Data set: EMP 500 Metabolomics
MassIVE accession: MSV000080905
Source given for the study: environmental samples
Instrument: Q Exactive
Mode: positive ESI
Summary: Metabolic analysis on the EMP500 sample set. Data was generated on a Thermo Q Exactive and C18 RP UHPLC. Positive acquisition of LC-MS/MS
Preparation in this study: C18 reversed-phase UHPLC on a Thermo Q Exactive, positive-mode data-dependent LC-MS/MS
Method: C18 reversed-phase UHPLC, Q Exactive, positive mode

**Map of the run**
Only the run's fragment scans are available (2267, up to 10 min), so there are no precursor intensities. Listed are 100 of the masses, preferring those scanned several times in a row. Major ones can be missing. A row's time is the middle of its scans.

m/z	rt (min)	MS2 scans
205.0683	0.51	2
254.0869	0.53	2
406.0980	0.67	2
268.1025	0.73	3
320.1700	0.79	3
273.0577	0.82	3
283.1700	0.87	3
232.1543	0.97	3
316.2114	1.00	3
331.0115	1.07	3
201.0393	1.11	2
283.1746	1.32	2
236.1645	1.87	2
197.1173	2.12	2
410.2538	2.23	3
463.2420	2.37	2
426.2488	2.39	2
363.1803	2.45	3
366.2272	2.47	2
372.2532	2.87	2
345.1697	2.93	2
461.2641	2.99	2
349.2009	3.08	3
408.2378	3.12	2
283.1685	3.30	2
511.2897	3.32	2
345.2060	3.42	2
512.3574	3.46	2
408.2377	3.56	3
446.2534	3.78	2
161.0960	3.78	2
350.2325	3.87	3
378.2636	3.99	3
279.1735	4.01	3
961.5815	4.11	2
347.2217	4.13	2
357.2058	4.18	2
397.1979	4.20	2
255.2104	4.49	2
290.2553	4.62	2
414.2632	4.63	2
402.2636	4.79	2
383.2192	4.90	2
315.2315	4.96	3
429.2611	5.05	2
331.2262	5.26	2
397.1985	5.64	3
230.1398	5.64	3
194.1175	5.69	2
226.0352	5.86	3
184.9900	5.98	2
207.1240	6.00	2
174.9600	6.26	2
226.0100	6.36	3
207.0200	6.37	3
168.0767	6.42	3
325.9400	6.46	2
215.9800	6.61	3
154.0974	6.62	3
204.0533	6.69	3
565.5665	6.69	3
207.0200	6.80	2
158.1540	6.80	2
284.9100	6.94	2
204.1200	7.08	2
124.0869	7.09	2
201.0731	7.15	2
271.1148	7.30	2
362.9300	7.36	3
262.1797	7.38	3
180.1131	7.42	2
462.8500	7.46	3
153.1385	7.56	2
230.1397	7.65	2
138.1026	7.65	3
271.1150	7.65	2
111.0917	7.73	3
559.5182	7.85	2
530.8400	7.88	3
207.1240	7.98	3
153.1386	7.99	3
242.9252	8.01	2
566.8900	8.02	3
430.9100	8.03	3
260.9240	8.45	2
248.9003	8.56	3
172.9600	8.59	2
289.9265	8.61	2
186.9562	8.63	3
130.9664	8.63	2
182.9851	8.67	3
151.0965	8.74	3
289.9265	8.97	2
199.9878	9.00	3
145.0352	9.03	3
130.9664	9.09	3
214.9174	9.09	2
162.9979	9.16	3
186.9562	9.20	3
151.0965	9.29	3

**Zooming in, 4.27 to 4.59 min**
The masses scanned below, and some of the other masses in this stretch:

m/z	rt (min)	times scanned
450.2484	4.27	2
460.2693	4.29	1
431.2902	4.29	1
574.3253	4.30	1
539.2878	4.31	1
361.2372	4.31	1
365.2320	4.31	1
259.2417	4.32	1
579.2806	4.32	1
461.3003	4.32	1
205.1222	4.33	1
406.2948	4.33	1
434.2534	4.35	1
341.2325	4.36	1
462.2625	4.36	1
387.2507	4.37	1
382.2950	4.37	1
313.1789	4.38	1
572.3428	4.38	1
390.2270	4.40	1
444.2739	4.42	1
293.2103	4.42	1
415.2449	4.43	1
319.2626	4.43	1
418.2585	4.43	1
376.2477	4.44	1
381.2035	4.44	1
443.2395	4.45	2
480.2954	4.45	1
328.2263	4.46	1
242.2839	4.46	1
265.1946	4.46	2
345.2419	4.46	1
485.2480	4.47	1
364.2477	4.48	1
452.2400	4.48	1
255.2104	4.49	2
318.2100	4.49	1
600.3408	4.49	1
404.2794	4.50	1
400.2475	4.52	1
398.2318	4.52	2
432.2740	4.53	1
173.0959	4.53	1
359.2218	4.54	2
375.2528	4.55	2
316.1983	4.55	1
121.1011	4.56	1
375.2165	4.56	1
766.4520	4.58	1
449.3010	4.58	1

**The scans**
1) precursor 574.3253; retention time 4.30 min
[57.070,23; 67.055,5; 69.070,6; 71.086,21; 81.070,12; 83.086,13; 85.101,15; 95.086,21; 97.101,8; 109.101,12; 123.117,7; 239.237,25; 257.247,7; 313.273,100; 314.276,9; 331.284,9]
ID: A weak lead: SQMG 16:0, C25H48O11S, [M+NH4]+. Confidence 0.58.
Peak formulas, by exact mass: 331.284: C19H39O4+; 313.273: C19H37O3+; 257.247: C16H33O2+; 239.237: C16H31O+; 123.117: C9H15+; 109.101: C8H13+; 97.101: C7H13+; 95.086: C7H11+; 85.101: C6H13+; 83.086: C6H11+; 81.070: C6H9+; 71.086: C5H11+; 69.070: C5H9+; 67.055: C5H7+; 57.070: C4H9+

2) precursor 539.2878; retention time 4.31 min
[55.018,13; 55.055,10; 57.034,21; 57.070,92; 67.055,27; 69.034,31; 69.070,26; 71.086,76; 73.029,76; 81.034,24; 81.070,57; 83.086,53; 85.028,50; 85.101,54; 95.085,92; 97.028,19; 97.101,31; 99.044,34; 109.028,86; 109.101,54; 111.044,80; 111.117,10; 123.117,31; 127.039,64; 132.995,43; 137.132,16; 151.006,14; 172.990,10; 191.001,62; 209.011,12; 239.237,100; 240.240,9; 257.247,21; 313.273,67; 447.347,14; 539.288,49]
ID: Elutes with scan 1, and together they fit one molecule, C25H48O11S, as [M+NH4]+ there and [M+H-H2O]+ here. So this ion is probably C25H47O10S+.
Peak formulas, by exact mass: 539.288: precursor; 313.273: C19H37O3+; 257.247: C16H33O2+; 239.237: C16H31O+; 209.011: C6H9O6S+; 191.001: C6H7O5S+; 172.990: C6H5O4S+; 151.006: C4H7O4S+; 137.132: C10H17+; 132.995: C4H5O3S+; 127.039: C6H7O3+; 123.117: C9H15+; 111.117: C8H15+; 111.044: C6H7O2+; 109.101: C8H13+; 109.028: C6H5O2+; 99.044: C5H7O2+; 97.101: C7H13+; 97.028: C5H5O2+; 95.085: C7H11+; 85.101: C6H13+; 85.028: C4H5O2+; 83.086: C6H11+; 81.070: C6H9+; 81.034: C5H5O+; 73.029: C3H5O2+; 71.086: C5H11+; 69.070: C5H9+; 69.034: C4H5O+; 67.055: C5H7+; 57.070: C4H9+; 57.034: C3H5O+; 55.055: C4H7+; 55.018: C3H3O+

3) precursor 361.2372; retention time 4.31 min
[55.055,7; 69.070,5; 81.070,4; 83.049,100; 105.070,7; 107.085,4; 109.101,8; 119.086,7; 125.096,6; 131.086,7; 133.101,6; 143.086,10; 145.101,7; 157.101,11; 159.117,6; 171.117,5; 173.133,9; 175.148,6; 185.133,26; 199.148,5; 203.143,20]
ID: Level 3: related to the [M+H]+ ion of Stenbolone acetate, CC(=O)OC1CCC2C3CCC4CC(=O)C(C)=CC4(C)C3CCC12C, with +O (+15.9949 Da). (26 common, 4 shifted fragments) Ion C22H33O4+, neutral C22H32O4. The formula is firmer than the structure.
Peak formulas, by exact mass: 203.143: C14H19O+; 185.133: C14H17+; 173.133: C13H17+; 171.117: C13H15+; 159.117: C12H15+; 157.101: C12H13+; 145.101: C11H13+; 143.086: C11H11+; 133.101: C10H13+; 131.086: C10H11+; 125.096: C8H13O+; 119.086: C9H11+; 109.101: C8H13+; 107.085: C8H11+; 105.070: C8H9+; 83.049: C5H7O+; 81.070: C6H9+; 69.070: C5H9+; 55.055: C4H7+

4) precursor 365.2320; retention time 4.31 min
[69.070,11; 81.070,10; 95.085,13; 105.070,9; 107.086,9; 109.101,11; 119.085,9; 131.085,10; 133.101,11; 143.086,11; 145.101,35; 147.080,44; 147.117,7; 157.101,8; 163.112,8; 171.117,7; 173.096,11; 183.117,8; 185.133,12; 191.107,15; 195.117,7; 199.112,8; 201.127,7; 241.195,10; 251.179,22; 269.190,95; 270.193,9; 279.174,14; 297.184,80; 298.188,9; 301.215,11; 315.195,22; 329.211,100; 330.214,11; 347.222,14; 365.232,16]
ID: Likely formula C21H32O5 ([M+H]+, ion C21H33O5+). Confidence 0.82.
Peak formulas, by exact mass: 365.232: precursor; 347.222: C21H31O4+; 329.211: C21H29O3+; 315.195: C20H27O3+; 301.215: C20H29O2+; 297.184: C20H25O2+; 279.174: C20H23O+; 269.190: C19H25O+; 251.179: C19H23+; 241.195: C18H25+; 201.127: C14H17O+; 199.112: C14H15O+; 195.117: C15H15+; 191.107: C12H15O2+; 185.133: C14H17+; 183.117: C14H15+; 173.096: C12H13O+; 171.117: C13H15+; 163.112: C11H15O+; 157.101: C12H13+; 147.117: C11H15+; 147.080: C10H11O+; 145.101: C11H13+; 143.086: C11H11+; 133.101: C10H13+; 131.085: C10H11+; 119.085: C9H11+; 109.101: C8H13+; 107.086: C8H11+; 105.070: C8H9+; 95.085: C7H11+; 81.070: C6H9+; 69.070: C5H9+

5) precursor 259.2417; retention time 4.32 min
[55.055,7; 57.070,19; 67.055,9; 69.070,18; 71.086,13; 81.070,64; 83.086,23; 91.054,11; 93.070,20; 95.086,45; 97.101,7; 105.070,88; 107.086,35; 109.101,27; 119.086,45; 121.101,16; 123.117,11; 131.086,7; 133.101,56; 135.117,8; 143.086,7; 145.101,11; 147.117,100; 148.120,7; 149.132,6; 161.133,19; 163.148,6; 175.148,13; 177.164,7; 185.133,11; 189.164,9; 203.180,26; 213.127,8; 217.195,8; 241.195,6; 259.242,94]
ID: Composition C19H31+; not identified further. Confidence 1.00.
Peak formulas, by exact mass: 259.242: precursor; 217.195: C16H25+; 203.180: C15H23+; 189.164: C14H21+; 177.164: C13H21+; 175.148: C13H19+; 163.148: C12H19+; 161.133: C12H17+; 149.132: C11H17+; 147.117: C11H15+; 145.101: C11H13+; 135.117: C10H15+; 133.101: C10H13+; 131.086: C10H11+; 123.117: C9H15+; 121.101: C9H13+; 119.086: C9H11+; 109.101: C8H13+; 107.086: C8H11+; 105.070: C8H9+; 97.101: C7H13+; 95.086: C7H11+; 93.070: C7H9+; 91.054: C7H7+; 83.086: C6H11+; 81.070: C6H9+; 71.086: C5H11+; 69.070: C5H9+; 67.055: C5H7+; 57.070: C4H9+; 55.055: C4H7+

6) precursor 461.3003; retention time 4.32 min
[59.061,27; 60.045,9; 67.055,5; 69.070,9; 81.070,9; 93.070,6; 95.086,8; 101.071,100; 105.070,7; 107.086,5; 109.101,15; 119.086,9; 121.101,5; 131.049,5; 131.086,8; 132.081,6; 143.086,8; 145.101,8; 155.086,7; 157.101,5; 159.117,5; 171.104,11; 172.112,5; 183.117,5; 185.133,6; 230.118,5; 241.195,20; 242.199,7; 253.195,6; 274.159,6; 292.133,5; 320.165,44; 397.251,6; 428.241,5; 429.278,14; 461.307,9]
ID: Likely formula C26H40N2O5 ([M+H]+, ion C26H41N2O5+). Confidence 0.78. Likely class: Carboxylic acids and derivatives. A better scan would help confirm this.
Structure candidates for C26H40N2O5 [M+H]+, most likely first: CCC=CCC=CCC=CCC=CCC=CCCCC(=O)NCC(=O)NC(C(=O)O)C(C)O (in silico) (15%); other (85%)
Peak formulas, by exact mass: 253.195: C19H25+; 241.195: C18H25+; 230.118: C14H16NO2+; 185.133: C14H17+; 183.117: C14H15+; 172.112: C12H14N+; 171.104: C12H13N+•; 159.117: C12H15+; 157.101: C12H13+; 155.086: C12H11+; 145.101: C11H13+; 143.086: C11H11+; 132.081: C9H10N+; 131.086: C10H11+; 131.049: C9H7O+; 121.101: C9H13+; 119.086: C9H11+; 109.101: C8H13+; 107.086: C8H11+; 105.070: C8H9+; 101.071: C4H9N2O+; 95.086: C7H11+; 93.070: C7H9+; 81.070: C6H9+; 69.070: C5H9+; 67.055: C5H7+; 60.045: C2H6NO+; 59.061: C2H7N2+

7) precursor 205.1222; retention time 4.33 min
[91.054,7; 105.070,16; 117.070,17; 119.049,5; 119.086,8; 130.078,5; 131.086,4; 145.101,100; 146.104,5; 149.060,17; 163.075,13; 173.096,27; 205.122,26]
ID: Composition C13H17O2+; not identified further. Confidence 1.00.
Peak formulas, by exact mass: 205.122: precursor; 173.096: C12H13O+; 163.075: C10H11O2+; 149.060: C9H9O2+; 145.101: C11H13+; 131.086: C10H11+; 119.086: C9H11+; 119.049: C8H7O+; 117.070: C9H9+; 105.070: C8H9+; 91.054: C7H7+

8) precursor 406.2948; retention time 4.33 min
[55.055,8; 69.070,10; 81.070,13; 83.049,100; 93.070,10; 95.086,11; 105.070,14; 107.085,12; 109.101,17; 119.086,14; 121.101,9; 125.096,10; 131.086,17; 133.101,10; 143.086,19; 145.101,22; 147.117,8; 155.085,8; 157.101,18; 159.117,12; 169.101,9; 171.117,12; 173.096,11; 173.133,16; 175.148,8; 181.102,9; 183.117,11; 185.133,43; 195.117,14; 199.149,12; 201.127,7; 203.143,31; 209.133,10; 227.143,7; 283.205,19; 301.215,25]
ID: Likely formula C24H36O4 ([M+NH4]+, ion C24H40NO4+). Confidence 0.99.
Peak formulas, by exact mass: 301.215: C20H29O2+; 209.133: C16H17+; 203.143: C14H19O+; 201.127: C14H17O+; 199.149: C15H19+; 195.117: C15H15+; 185.133: C14H17+; 183.117: C14H15+; 181.102: C14H13+; 175.148: C13H19+; 173.133: C13H17+; 173.096: C12H13O+; 171.117: C13H15+; 169.101: C13H13+; 159.117: C12H15+; 157.101: C12H13+; 155.085: C12H11+; 147.117: C11H15+; 145.101: C11H13+; 143.086: C11H11+; 133.101: C10H13+; 131.086: C10H11+; 125.096: C8H13O+; 121.101: C9H13+; 119.086: C9H11+; 109.101: C8H13+; 107.085: C8H11+; 105.070: C8H9+; 95.086: C7H11+; 93.070: C7H9+; 83.049: C5H7O+; 81.070: C6H9+; 69.070: C5H9+; 55.055: C4H7+

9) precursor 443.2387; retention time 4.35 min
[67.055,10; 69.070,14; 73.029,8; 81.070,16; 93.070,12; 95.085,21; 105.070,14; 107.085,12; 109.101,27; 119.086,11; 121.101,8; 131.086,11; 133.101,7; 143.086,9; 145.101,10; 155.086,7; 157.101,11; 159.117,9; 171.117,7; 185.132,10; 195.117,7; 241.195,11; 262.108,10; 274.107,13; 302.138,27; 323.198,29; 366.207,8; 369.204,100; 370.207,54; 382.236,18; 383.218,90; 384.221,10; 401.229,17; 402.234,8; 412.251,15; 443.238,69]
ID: Tentative composition C24H36NaO6+. Confidence 0.61.
Peak formulas, by exact mass: 443.238: precursor; 401.229: C22H34NaO5+; 383.218: C22H32NaO4+; 382.236: C21H34O6+•; 369.204: C21H30NaO4+; 323.198: C20H28NaO2+; 241.195: C18H25+; 195.117: C15H15+; 185.132: C14H17+; 171.117: C13H15+; 159.117: C12H15+; 157.101: C12H13+; 155.086: C12H11+; 145.101: C11H13+; 143.086: C11H11+; 133.101: C10H13+; 131.086: C10H11+; 121.101: C9H13+; 119.086: C9H11+; 109.101: C8H13+; 107.085: C8H11+; 105.070: C8H9+; 95.085: C7H11+; 93.070: C7H9+; 81.070: C6H9+; 73.029: C3H5O2+; 69.070: C5H9+; 67.055: C5H7+

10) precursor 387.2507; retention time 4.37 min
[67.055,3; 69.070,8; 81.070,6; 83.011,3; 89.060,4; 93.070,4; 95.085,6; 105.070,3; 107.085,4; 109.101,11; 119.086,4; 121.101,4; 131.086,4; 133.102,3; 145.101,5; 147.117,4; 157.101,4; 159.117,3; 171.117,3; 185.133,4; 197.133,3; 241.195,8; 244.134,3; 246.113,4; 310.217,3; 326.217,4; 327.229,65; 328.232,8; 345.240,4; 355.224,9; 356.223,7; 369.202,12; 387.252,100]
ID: Likely formula C22H36O4 ([M+Na]+, ion C22H36NaO4+). Confidence 0.95.
Peak formulas, by exact mass: 387.252: precursor; 355.224: C21H32NaO3+; 345.240: C20H34NaO3+; 327.229: C20H32NaO2+; 241.195: C18H25+; 197.133: C15H17+; 185.133: C14H17+; 171.117: C13H15+; 159.117: C12H15+; 157.101: C12H13+; 147.117: C11H15+; 145.101: C11H13+; 133.102: C10H13+; 131.086: C10H11+; 121.101: C9H13+; 119.086: C9H11+; 109.101: C8H13+; 107.085: C8H11+; 105.070: C8H9+; 95.085: C7H11+; 93.070: C7H9+; 83.011: C2H4NaO2+; 81.070: C6H9+; 69.070: C5H9+; 67.055: C5H7+

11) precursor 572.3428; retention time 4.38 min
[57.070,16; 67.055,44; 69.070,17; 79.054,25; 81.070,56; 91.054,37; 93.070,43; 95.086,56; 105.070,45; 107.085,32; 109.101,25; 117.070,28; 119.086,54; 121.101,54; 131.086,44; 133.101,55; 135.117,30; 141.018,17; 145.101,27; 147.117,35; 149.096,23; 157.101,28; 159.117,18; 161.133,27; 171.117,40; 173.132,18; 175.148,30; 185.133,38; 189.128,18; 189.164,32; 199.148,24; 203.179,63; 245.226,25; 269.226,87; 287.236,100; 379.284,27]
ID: Likely formula C29H46O10 ([M+NH4]+, ion C29H50NO10+). Confidence 0.98.
Peak formulas, by exact mass: 379.284: C23H39O4+; 287.236: C20H31O+; 269.226: C20H29+; 245.226: C18H29+; 203.179: C15H23+; 199.148: C15H19+; 189.164: C14H21+; 189.128: C13H17O+; 185.133: C14H17+; 175.148: C13H19+; 173.132: C13H17+; 171.117: C13H15+; 161.133: C12H17+; 159.117: C12H15+; 157.101: C12H13+; 149.096: C10H13O+; 147.117: C11H15+; 145.101: C11H13+; 141.018: C6H5O4+; 135.117: C10H15+; 133.101: C10H13+; 131.086: C10H11+; 121.101: C9H13+; 119.086: C9H11+; 117.070: C9H9+; 109.101: C8H13+; 107.085: C8H11+; 105.070: C8H9+; 95.086: C7H11+; 93.070: C7H9+; 91.054: C7H7+; 81.070: C6H9+; 79.054: C6H7+; 69.070: C5H9+; 67.055: C5H7+; 57.070: C4H9+

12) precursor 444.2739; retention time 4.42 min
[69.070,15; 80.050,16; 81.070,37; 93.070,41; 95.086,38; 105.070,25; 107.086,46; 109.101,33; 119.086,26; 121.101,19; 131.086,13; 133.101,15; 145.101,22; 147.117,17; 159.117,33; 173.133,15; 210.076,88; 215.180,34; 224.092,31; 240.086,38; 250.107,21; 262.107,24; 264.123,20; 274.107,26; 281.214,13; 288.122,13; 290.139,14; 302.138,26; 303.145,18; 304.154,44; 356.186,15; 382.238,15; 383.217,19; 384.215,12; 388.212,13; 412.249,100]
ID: Composition C26H38NO5+; not identified further. Confidence 0.95.
Peak formulas, by exact mass: 412.249: C25H34NO4+; 388.212: C22H30NO5+; 384.215: C23H30NO4+; 382.238: C24H32NO3+; 356.186: C21H26NO4+; 304.154: C17H22NO4+; 303.145: C17H21NO4+•; 302.138: C17H20NO4+; 290.139: C16H20NO4+; 288.122: C16H18NO4+; 281.214: C20H27N+•; 274.107: C15H16NO4+; 264.123: C14H18NO4+; 262.107: C14H16NO4+; 250.107: C13H16NO4+; 240.086: C11H14NO5+; 224.092: C11H14NO4+; 215.180: C16H23+; 210.076: C10H12NO4+; 173.133: C13H17+; 159.117: C12H15+; 147.117: C11H15+; 145.101: C11H13+; 133.101: C10H13+; 131.086: C10H11+; 121.101: C9H13+; 119.086: C9H11+; 109.101: C8H13+; 107.086: C8H11+; 105.070: C8H9+; 95.086: C7H11+; 93.070: C7H9+; 81.070: C6H9+; 80.050: C5H6N+; 69.070: C5H9+

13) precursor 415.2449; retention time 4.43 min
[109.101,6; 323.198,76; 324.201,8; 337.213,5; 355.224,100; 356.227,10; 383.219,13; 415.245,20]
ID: Likely formula C23H36O5 ([M+Na]+, ion C23H36NaO5+). Confidence 0.97.
Peak formulas, by exact mass: 415.245: precursor; 383.219: C22H32NaO4+; 355.224: C21H32NaO3+; 337.213: C21H30NaO2+; 323.198: C20H28NaO2+; 109.101: C8H13+

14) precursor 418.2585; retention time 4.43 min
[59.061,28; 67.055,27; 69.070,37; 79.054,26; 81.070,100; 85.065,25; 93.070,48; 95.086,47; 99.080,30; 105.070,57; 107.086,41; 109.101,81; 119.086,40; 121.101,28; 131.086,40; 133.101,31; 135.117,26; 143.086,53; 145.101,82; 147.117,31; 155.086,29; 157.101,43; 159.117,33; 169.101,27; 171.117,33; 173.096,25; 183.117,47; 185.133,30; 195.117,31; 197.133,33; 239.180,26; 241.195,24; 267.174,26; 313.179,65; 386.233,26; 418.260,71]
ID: Composition C24H36NO5+; not identified further. Confidence 1.00.
Peak formulas, by exact mass: 418.260: precursor; 386.233: C23H32NO4+; 313.179: C20H25O3+; 267.174: C19H23O+; 241.195: C18H25+; 239.180: C18H23+; 197.133: C15H17+; 195.117: C15H15+; 185.133: C14H17+; 183.117: C14H15+; 173.096: C12H13O+; 171.117: C13H15+; 169.101: C13H13+; 159.117: C12H15+; 157.101: C12H13+; 155.086: C12H11+; 147.117: C11H15+; 145.101: C11H13+; 143.086: C11H11+; 135.117: C10H15+; 133.101: C10H13+; 131.086: C10H11+; 121.101: C9H13+; 119.086: C9H11+; 109.101: C8H13+; 107.086: C8H11+; 105.070: C8H9+; 99.080: C6H11O+; 95.086: C7H11+; 93.070: C7H9+; 85.065: C5H9O+; 81.070: C6H9+; 79.054: C6H7+; 69.070: C5H9+; 67.055: C5H7+

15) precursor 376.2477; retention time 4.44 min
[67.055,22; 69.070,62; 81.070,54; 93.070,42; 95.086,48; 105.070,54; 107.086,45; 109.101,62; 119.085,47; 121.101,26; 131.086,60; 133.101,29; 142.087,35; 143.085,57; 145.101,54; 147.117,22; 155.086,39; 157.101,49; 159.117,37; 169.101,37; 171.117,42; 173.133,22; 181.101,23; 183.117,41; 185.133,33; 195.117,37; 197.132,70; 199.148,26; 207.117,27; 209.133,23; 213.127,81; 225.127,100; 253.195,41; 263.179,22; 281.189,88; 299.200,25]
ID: Composition C22H34NO4+; not identified further. Confidence 0.97.
Peak formulas, by exact mass: 299.200: C20H27O2+; 281.189: C20H25O+; 263.179: C20H23+; 253.195: C19H25+; 213.127: C15H17O+; 199.148: C15H19+; 197.132: C15H17+; 195.117: C15H15+; 185.133: C14H17+; 183.117: C14H15+; 181.101: C14H13+; 173.133: C13H17+; 171.117: C13H15+; 169.101: C13H13+; 159.117: C12H15+; 157.101: C12H13+; 155.086: C12H11+; 147.117: C11H15+; 145.101: C11H13+; 143.085: C11H11+; 133.101: C10H13+; 131.086: C10H11+; 121.101: C9H13+; 119.085: C9H11+; 109.101: C8H13+; 107.086: C8H11+; 105.070: C8H9+; 95.086: C7H11+; 93.070: C7H9+; 81.070: C6H9+; 69.070: C5H9+; 67.055: C5H7+

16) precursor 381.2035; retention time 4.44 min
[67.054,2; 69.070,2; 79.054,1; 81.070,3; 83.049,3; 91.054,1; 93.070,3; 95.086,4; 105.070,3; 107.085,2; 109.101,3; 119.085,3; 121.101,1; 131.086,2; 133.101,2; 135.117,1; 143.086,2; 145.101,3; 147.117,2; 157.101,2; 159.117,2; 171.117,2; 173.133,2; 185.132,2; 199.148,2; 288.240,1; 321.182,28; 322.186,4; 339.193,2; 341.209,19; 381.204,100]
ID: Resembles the [M+Na]+ spectrum of 6-acetyloxy-7-ethenyl-1,4a,7-trimethyl-3,4,4b,5,6,8,10,10a-octahydro-2H-phenanthrene-1-carboxylic acid (C=CC1(C)CC2=CCC3C(C)(C(=O)O)CCCC3(C)C2CC1OC(C)=O, m/z 383.2193); the precursor differs by -H2. (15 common, 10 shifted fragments) Ion C22H30NaO4+, neutral C22H30O4. The formula is firmer than the structure.
Peak formulas, by exact mass: 381.204: precursor; 339.193: C20H28NaO3+; 321.182: C20H26NaO2+; 199.148: C15H19+; 185.132: C14H17+; 173.133: C13H17+; 171.117: C13H15+; 159.117: C12H15+; 157.101: C12H13+; 147.117: C11H15+; 145.101: C11H13+; 143.086: C11H11+; 135.117: C10H15+; 133.101: C10H13+; 131.086: C10H11+; 121.101: C9H13+; 119.085: C9H11+; 109.101: C8H13+; 107.085: C8H11+; 105.070: C8H9+; 95.086: C7H11+; 93.070: C7H9+; 91.054: C7H7+; 81.070: C6H9+; 79.054: C6H7+

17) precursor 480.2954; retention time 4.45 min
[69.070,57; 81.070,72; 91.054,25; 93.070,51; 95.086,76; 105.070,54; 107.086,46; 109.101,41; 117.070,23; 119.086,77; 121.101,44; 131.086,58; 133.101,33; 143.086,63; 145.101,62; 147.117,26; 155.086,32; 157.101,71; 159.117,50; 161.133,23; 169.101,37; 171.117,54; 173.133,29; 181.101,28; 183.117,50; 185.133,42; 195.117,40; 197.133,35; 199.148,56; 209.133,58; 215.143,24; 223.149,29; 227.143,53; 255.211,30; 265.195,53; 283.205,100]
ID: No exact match. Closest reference: a known compound, CC(=O)OC1C(O)C2C(C)C3=CC(=O)OC3(O)CC2C2(C)CCCC(C)(CO)C12 ([M+NH4]+ 426.2486), shifted by +54.0470 (+C4H6). (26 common, 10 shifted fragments) Ion C26H42NO7+, neutral C26H38O7. The scaffold is a hypothesis.
Peak formulas, by exact mass: 227.143: C16H19O+; 223.149: C17H19+; 215.143: C15H19O+; 209.133: C16H17+; 199.148: C15H19+; 197.133: C15H17+; 195.117: C15H15+; 185.133: C14H17+; 183.117: C14H15+; 181.101: C14H13+; 173.133: C13H17+; 171.117: C13H15+; 169.101: C13H13+; 161.133: C12H17+; 159.117: C12H15+; 157.101: C12H13+; 155.086: C12H11+; 147.117: C11H15+; 145.101: C11H13+; 143.086: C11H11+; 133.101: C10H13+; 131.086: C10H11+; 121.101: C9H13+; 119.086: C9H11+; 117.070: C9H9+; 109.101: C8H13+; 107.086: C8H11+; 105.070: C8H9+; 95.086: C7H11+; 93.070: C7H9+; 91.054: C7H7+; 81.070: C6H9+; 69.070: C5H9+

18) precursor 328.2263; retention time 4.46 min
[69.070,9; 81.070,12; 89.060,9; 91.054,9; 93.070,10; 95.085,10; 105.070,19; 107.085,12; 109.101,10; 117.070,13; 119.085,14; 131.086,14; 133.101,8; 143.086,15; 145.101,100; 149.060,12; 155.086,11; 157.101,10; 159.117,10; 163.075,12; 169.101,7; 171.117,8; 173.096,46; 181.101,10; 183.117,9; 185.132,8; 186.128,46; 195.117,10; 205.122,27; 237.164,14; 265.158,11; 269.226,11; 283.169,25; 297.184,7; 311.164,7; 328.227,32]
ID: Composition C21H30NO2+; not identified further. Confidence 0.99.
Peak formulas, by exact mass: 328.227: precursor; 297.184: C20H25O2+; 283.169: C19H23O2+; 269.226: C20H29+; 265.158: C19H21O+; 237.164: C18H21+; 205.122: C13H17O2+; 195.117: C15H15+; 186.128: C13H16N+; 185.132: C14H17+; 183.117: C14H15+; 181.101: C14H13+; 173.096: C12H13O+; 171.117: C13H15+; 169.101: C13H13+; 163.075: C10H11O2+; 159.117: C12H15+; 157.101: C12H13+; 155.086: C12H11+; 149.060: C9H9O2+; 145.101: C11H13+; 143.086: C11H11+; 133.101: C10H13+; 131.086: C10H11+; 119.085: C9H11+; 117.070: C9H9+; 109.101: C8H13+; 107.085: C8H11+; 105.070: C8H9+; 95.085: C7H11+; 93.070: C7H9+; 91.054: C7H7+; 81.070: C6H9+; 69.070: C5H9+

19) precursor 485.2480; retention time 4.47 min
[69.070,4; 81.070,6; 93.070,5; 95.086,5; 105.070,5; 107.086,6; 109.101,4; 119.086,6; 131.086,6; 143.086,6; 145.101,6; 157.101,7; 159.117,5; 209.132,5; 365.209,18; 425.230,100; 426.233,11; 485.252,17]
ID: Appears at about the same time as scan 17, and together they fit one molecule, C26H38O7, as [M+NH4]+ there and [M+Na]+ here. The ion is then C26H38NaO7+.
Peak formulas, by exact mass: 485.252: precursor; 425.230: C24H34NaO5+; 209.132: C16H17+; 159.117: C12H15+; 157.101: C12H13+; 145.101: C11H13+; 143.086: C11H11+; 131.086: C10H11+; 119.086: C9H11+; 109.101: C8H13+; 107.086: C8H11+; 105.070: C8H9+; 95.086: C7H11+; 93.070: C7H9+; 81.070: C6H9+; 69.070: C5H9+

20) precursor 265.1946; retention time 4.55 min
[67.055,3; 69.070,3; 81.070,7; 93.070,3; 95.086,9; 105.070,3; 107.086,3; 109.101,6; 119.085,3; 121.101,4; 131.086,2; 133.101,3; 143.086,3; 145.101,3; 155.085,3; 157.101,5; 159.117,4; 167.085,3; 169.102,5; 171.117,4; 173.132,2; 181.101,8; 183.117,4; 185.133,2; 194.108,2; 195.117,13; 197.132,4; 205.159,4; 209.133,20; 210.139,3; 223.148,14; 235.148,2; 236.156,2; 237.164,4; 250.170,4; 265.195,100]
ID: Tentative composition C20H25+. Confidence 0.79.
Peak formulas, by exact mass: 265.195: precursor; 250.170: C19H22+•; 237.164: C18H21+; 236.156: C18H20+•; 235.148: C18H19+; 223.148: C17H19+; 210.139: C16H18+•; 209.133: C16H17+; 197.132: C15H17+; 195.117: C15H15+; 194.108: C15H14+•; 185.133: C14H17+; 183.117: C14H15+; 181.101: C14H13+; 173.132: C13H17+; 171.117: C13H15+; 169.102: C13H13+; 167.085: C13H11+; 159.117: C12H15+; 157.101: C12H13+; 155.085: C12H11+; 145.101: C11H13+; 143.086: C11H11+; 133.101: C10H13+; 131.086: C10H11+; 121.101: C9H13+; 119.085: C9H11+; 109.101: C8H13+; 107.086: C8H11+; 105.070: C8H9+; 95.086: C7H11+; 93.070: C7H9+; 81.070: C6H9+; 69.070: C5H9+; 67.055: C5H7+

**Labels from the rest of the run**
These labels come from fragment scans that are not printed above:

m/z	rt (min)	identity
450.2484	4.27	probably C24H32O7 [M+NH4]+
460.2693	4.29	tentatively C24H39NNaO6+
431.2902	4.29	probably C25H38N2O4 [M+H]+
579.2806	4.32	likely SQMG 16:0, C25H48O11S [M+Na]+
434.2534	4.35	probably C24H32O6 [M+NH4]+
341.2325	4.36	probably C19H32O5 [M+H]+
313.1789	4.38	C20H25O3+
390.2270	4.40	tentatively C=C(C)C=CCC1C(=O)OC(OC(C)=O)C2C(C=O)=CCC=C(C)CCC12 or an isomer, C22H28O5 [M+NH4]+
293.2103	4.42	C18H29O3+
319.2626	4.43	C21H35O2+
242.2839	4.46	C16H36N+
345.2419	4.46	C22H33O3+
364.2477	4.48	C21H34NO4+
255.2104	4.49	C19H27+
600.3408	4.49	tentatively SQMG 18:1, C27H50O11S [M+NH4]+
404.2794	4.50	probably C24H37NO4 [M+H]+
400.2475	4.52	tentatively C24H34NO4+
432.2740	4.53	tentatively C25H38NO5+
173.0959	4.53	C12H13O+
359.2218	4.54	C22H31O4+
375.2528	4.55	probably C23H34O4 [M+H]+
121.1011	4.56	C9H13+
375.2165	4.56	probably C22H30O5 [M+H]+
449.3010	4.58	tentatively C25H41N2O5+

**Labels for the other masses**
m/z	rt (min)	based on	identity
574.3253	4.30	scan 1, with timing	probably [M+NH4]+ of the molecule that gives 579.2806 (likely SQMG 16:0)
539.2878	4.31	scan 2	probably C25H47O10S+
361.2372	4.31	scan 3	probably C22H32O4 [M+H]+
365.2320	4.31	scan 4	probably C21H32O5 [M+H]+
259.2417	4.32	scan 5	C19H31+
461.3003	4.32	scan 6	probably C26H40N2O5 [M+H]+
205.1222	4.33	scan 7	C13H17O2+
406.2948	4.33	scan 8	probably C24H36O4 [M+NH4]+
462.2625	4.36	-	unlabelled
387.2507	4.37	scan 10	probably C22H36O4 [M+Na]+
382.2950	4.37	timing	probably [M+NH4]+ of the molecule that gives 387.2507 (C22H36O4)
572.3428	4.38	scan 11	probably C29H46O10 [M+NH4]+
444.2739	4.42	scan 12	C26H38NO5+
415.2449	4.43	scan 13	probably C23H36O5 [M+Na]+
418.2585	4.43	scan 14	C24H36NO5+
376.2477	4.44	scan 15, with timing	probably [M+NH4]+ of the molecule that gives 381.2035 (C22H30O4)
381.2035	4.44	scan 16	probably C22H30O4 [M+Na]+
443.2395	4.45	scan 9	tentatively C24H36NaO6+
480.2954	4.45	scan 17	probably C26H38O7 [M+NH4]+
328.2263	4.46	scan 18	C21H30NO2+
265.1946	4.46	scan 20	tentatively C20H25+
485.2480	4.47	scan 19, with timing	probably [M+Na]+ of the molecule that gives 480.2954 (C26H38O7)
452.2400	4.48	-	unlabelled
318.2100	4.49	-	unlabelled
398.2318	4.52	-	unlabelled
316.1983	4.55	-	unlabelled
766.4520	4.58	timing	probably [2M+NH4]+ of the molecule that gives 375.2165 (C22H30O5)

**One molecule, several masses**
- At 4.32 min, 2 masses probably come from one molecule, likely SQMG 16:0 (C25H48O11S): 579.2806 [M+Na]+ and 574.3253 [M+NH4]+.
- At 4.37 min, 2 masses probably come from one molecule, C22H36O4: 387.2507 [M+Na]+ and 382.2950 [M+NH4]+.
- At 4.44 min, 2 masses probably come from one molecule, C22H30O4: 381.2035 [M+Na]+ and 376.2477 [M+NH4]+.
- At 4.45 min, 2 masses probably come from one molecule, C26H38O7: 480.2954 [M+NH4]+ and 485.2480 [M+Na]+.
- At 4.56 min, 2 masses probably come from one molecule, C22H30O5: 375.2165 [M+H]+ and 766.4520 [2M+NH4]+.